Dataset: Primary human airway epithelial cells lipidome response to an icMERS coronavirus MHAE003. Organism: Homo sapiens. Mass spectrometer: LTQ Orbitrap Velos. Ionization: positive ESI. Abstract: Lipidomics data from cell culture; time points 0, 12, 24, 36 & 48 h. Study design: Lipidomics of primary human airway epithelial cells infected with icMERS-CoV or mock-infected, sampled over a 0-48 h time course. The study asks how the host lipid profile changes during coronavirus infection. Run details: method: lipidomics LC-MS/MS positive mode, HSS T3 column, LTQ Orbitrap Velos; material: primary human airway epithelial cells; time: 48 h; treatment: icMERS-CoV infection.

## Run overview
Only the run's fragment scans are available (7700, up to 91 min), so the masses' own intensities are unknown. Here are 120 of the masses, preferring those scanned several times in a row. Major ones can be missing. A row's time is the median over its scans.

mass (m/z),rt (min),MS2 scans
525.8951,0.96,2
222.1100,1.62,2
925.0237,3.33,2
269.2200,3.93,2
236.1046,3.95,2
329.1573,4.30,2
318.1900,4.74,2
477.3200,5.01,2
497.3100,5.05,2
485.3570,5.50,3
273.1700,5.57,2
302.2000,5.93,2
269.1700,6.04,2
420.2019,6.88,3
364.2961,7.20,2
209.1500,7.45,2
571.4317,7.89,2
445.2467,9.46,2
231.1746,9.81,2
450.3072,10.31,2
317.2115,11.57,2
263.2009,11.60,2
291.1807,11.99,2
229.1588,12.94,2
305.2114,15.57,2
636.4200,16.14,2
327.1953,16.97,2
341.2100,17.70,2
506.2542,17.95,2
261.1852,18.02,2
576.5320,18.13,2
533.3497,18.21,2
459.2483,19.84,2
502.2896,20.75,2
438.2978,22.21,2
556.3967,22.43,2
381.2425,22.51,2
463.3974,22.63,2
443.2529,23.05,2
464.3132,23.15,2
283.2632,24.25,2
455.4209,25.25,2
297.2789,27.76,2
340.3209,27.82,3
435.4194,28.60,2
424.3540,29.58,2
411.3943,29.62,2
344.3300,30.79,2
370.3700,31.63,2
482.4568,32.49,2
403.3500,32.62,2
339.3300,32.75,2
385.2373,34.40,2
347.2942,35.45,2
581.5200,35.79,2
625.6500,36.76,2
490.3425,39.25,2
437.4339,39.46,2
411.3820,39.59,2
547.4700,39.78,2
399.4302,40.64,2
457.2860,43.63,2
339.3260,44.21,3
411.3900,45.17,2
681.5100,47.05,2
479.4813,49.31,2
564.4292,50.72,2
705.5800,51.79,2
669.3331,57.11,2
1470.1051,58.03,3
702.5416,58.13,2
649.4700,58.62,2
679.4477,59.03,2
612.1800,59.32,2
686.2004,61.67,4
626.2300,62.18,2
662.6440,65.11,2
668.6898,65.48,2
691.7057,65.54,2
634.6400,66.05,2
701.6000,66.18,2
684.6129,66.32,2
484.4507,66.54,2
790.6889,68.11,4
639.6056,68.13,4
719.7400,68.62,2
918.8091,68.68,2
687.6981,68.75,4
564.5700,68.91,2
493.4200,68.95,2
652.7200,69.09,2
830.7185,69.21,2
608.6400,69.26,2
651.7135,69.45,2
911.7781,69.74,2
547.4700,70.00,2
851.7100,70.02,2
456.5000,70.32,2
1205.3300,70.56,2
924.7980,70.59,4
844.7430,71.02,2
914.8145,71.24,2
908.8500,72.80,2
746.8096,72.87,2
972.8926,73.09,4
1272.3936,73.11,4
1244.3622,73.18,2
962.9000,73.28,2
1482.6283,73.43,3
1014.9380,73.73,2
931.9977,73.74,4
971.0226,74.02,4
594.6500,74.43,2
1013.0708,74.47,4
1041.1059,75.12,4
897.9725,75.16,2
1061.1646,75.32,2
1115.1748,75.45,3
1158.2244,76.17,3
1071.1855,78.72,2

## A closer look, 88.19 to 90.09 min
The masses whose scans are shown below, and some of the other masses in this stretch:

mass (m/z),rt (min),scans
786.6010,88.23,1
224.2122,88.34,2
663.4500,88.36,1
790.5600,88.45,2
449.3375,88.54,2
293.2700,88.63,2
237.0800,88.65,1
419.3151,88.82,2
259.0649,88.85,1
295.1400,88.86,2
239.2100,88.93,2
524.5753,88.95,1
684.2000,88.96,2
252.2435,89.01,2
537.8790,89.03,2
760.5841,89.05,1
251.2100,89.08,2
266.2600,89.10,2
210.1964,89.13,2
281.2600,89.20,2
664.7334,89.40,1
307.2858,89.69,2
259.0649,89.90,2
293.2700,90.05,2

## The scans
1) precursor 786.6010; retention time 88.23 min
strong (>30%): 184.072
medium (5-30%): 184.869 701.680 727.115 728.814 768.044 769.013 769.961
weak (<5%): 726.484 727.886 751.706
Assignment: PC 36:2, C44H84NO8P, [M+H]+; phosphatidylcholine by its class-specific fragments.

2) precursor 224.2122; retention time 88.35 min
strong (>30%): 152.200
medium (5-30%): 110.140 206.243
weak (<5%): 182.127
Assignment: Composition C13H26N3+; not identified further. This scan alone may not settle the call. Much of the strong signal is not assigned to this ion.

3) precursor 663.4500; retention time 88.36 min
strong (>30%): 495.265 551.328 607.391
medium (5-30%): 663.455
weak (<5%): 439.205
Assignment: [M+H]+ of C42H63O4P, probably Tris(2,4-di-tert-butylphenyl)phosphate, CC(C)(C)c1ccc(OP(=O)(Oc2ccc(C(C)(C)C)cc2C(C)(C)C)Oc2ccc(C(C)(C)C)cc2C(C)(C)C)c(C(C)(C)C)c1.
Candidates for C42H63O4P [M+H]+, with the chance of each: Tris(2,4-di-tert-butylphenyl)phosphate, CC(C)(C)c1ccc(OP(=O)(Oc2ccc(C(C)(C)C)cc2C(C)(C)C)Oc2ccc(C(C)(C)C)cc2C(C)(C)C)c(C(C)(C)C)c1 (0.80); tris(3,5-ditert-butylphenyl) phosphate, CC(C)(C)c1cc(OP(=O)(Oc2cc(C(C)(C)C)cc(C(C)(C)C)c2)Oc2cc(C(C)(C)C)cc(C(C)(C)C)c2)cc(C(C)(C)C)c1 (0.04); not listed (0.16)
Fragment ions: 439.205: C26H32O4P+; 495.265: C30H40O4P+; 551.328: C34H48O4P+; 607.391: C38H56O4P+ (C4H8 lost); 663.455: C42H64O4P+ precursor

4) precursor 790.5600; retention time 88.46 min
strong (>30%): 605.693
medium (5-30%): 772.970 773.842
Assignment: Composition C42H81NO10P+; not identified further. This scan alone may not settle the call. Much of the strong signal is not assigned to this ion.

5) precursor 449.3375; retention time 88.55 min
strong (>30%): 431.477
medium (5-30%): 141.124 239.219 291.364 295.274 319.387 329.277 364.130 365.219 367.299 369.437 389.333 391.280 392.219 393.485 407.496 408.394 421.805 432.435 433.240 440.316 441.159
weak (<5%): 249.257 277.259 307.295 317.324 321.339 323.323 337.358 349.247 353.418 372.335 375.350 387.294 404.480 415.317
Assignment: Best ion formula, uncertain: C26H45N2O4+. This scan alone may not settle the call. Much of the strong signal is not assigned to this ion.

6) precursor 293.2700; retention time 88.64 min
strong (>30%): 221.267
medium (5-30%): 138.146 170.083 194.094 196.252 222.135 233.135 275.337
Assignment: Composition C17H33N4+; not identified further. This scan alone may not settle the call. Much of the strong signal is not assigned to this ion.

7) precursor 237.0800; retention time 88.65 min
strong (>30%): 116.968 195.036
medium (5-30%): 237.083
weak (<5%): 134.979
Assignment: Likely inorganic or metal-containing ion.

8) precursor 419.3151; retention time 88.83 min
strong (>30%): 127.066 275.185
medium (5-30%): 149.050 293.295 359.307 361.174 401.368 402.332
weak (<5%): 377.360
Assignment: Best ion formula, uncertain: C26H43O4+. This scan alone may not settle the call. Much of the strong signal is not assigned to this ion.

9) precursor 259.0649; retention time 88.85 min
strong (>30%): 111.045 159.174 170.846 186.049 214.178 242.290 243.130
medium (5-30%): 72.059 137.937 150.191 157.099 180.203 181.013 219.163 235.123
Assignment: By mass alone: 111.045 C6H7O2+. Formula: undetermined. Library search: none.

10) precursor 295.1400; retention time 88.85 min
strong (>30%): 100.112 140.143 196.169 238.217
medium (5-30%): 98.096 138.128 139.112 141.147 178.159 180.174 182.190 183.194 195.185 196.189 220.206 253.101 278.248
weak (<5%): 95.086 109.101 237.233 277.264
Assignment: By mass alone: 140.143 C9H18N+, 138.128 C9H16N+, 100.112 C6H14N+, 98.096 C6H12N+. Formula: undetermined. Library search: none.

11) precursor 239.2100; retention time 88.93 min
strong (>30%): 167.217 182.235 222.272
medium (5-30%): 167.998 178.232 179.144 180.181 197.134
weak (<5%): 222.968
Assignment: Composition C14H27N2O+; not identified further. This scan alone may not settle the call. Much of the strong signal is not assigned to this ion.

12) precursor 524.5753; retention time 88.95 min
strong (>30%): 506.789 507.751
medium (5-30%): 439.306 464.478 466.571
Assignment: Best ion formula, uncertain: C35H74NO+.

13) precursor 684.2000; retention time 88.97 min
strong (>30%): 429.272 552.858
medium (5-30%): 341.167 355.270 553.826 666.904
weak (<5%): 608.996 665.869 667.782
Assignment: Likely siloxane background ion. This scan alone may not settle the call.

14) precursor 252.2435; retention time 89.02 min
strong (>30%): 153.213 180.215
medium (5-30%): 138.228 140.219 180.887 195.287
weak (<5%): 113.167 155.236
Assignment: Composition C15H30N3+; not identified further. This scan alone may not settle the call. Much of the strong signal is not assigned to this ion.

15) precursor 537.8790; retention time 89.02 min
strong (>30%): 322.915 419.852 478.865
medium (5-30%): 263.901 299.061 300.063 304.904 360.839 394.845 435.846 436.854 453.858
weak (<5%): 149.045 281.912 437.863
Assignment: Likely inorganic or metal-containing ion.

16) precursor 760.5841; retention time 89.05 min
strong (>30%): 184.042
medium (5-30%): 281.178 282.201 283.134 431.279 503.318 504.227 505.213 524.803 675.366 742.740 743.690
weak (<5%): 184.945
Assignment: Composition C42H83NO8P+; not identified further. This scan alone may not settle the call.

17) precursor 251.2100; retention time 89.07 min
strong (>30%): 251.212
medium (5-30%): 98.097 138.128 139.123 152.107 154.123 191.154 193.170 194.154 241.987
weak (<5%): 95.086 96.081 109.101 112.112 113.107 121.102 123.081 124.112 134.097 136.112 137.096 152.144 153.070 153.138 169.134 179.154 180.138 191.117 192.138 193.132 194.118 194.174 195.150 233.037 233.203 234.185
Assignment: Mass differences fit C3H9N to 192.138. Tentative formulas, best first: C15H27N2O+, score 0.86. The first would be C15H26N2O as [M+H]+. If C15H27N2O+: fragment formulas: 234.185 C15H24NO+, 233.203 C15H25N2+, 195.150 C11H19N2O+, 194.154 C12H20NO+, 193.170 C12H21N2+, 193.132 C11H17N2O+, 192.138 C12H18NO+, 191.154 C12H19N2+, 180.138 C11H18NO+, 179.154 C11H19N2+, 169.134 C9H17N2O+, 154.123 C9H16NO+, 153.138 C9H17N2+, 152.144 C10H18N+, 152.107 C9H14NO+, 139.123 C8H15N2+, 138.128 C9H16N+, 137.096 C9H13O+, 136.112 C9H14N+, 134.097 C9H12N+, 124.112 C8H14N+, 123.081 C8H11O+, 121.102 C9H13+, 113.107 C6H13N2+, 112.112 C7H14N+, 109.101 C8H13+, 98.097 C6H12N+, 96.081 C6H10N+, 95.086 C7H11+. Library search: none.

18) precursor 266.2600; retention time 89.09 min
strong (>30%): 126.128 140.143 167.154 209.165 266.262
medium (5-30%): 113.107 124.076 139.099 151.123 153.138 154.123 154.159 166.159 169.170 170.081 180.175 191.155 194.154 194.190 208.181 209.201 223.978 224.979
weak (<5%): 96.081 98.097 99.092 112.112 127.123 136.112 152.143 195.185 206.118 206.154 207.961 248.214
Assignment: By mass alone: 169.170 C10H21N2+, 167.154 C10H19N2+, 166.159 C11H20N+, 154.159 C10H20N+, 153.138 C9H17N2+, 151.123 C9H15N2+, 140.143 C9H18N+, 126.128 C8H16N+, 113.107 C6H13N2+. Formula: undetermined. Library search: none.

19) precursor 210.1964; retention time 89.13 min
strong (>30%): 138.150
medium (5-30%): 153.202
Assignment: Composition C12H24N3+; not identified further. This scan alone may not settle the call. Much of the strong signal is not assigned to this ion.

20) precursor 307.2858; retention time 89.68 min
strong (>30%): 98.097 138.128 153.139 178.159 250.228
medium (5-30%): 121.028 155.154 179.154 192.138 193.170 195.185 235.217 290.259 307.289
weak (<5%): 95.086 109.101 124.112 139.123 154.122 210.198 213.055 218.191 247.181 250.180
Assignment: Composition C18H35N4+; not identified further.
Fragment ions: 98.097: C6H12N+; 138.128: C9H16N+; 153.139: C9H17N2+; 155.154: C9H19N2+; 178.159: C12H20N+; 179.154: C11H19N2+; 193.170: C12H21N2+; 195.185: C12H23N2+; 235.217: C15H27N2+ (C3H8N2 lost); 250.228: C15H28N3+ (C3H7N lost); 290.259: C18H32N3+ (NH3 lost); 307.289: C18H35N4+ precursor

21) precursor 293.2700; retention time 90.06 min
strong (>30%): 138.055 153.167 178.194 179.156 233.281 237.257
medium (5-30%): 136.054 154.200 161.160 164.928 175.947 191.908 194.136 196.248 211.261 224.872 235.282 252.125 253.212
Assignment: Composition C17H33N4+; not identified further. This scan alone may not settle the call. Much of the strong signal is not assigned to this ion.

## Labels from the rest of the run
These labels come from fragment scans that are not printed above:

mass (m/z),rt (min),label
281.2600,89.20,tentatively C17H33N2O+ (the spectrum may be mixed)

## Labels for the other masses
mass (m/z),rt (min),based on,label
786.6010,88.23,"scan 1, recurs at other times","PC 36:2, C44H84NO8P [M+H]+ (perhaps background, or a peak's tail)"
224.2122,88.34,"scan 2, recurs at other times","probably C13H26N3+ (the spectrum may be mixed) (perhaps background, or a peak's tail)"
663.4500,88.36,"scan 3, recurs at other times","likely Tris(2,4-di-tert-butylphenyl)phosphate, C42H63O4P [M+H]+, usually a lab contaminant (perhaps background, or a peak's tail)"
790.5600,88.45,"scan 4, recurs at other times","probably C42H81NO10P+ (the spectrum may be mixed) (perhaps background, or a peak's tail)"
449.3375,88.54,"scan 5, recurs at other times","tentatively C26H45N2O4+ (the spectrum may be mixed) (perhaps background, or a peak's tail)"
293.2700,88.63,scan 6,probably C17H33N4+ (the spectrum may be mixed)
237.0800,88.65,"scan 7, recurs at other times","probably an inorganic or metal-containing ion (perhaps background, or a peak's tail)"
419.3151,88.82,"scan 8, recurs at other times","tentatively C26H43O4+ (the spectrum may be mixed) (perhaps background, or a peak's tail)"
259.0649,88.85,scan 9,no label
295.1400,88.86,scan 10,no label
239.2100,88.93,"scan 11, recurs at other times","probably C14H27N2O+ (the spectrum may be mixed) (perhaps background, or a peak's tail)"
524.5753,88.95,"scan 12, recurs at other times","tentatively C35H74NO+ (perhaps background, or a peak's tail)"
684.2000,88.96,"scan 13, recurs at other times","probably a siloxane background ion (perhaps background, or a peak's tail)"
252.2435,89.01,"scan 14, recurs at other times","probably C15H30N3+ (the spectrum may be mixed) (perhaps background, or a peak's tail)"
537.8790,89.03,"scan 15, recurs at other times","probably an inorganic or metal-containing ion (perhaps background, or a peak's tail)"
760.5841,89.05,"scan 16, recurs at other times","probably C42H83NO8P+ (perhaps background, or a peak's tail)"
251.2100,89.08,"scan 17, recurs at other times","no label (perhaps background, or a peak's tail)"
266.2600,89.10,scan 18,no label
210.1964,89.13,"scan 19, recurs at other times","probably C12H24N3+ (the spectrum may be mixed) (perhaps background, or a peak's tail)"
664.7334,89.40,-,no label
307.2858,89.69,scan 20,C18H35N4+
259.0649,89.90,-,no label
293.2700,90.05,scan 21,probably C17H33N4+ (the spectrum may be mixed)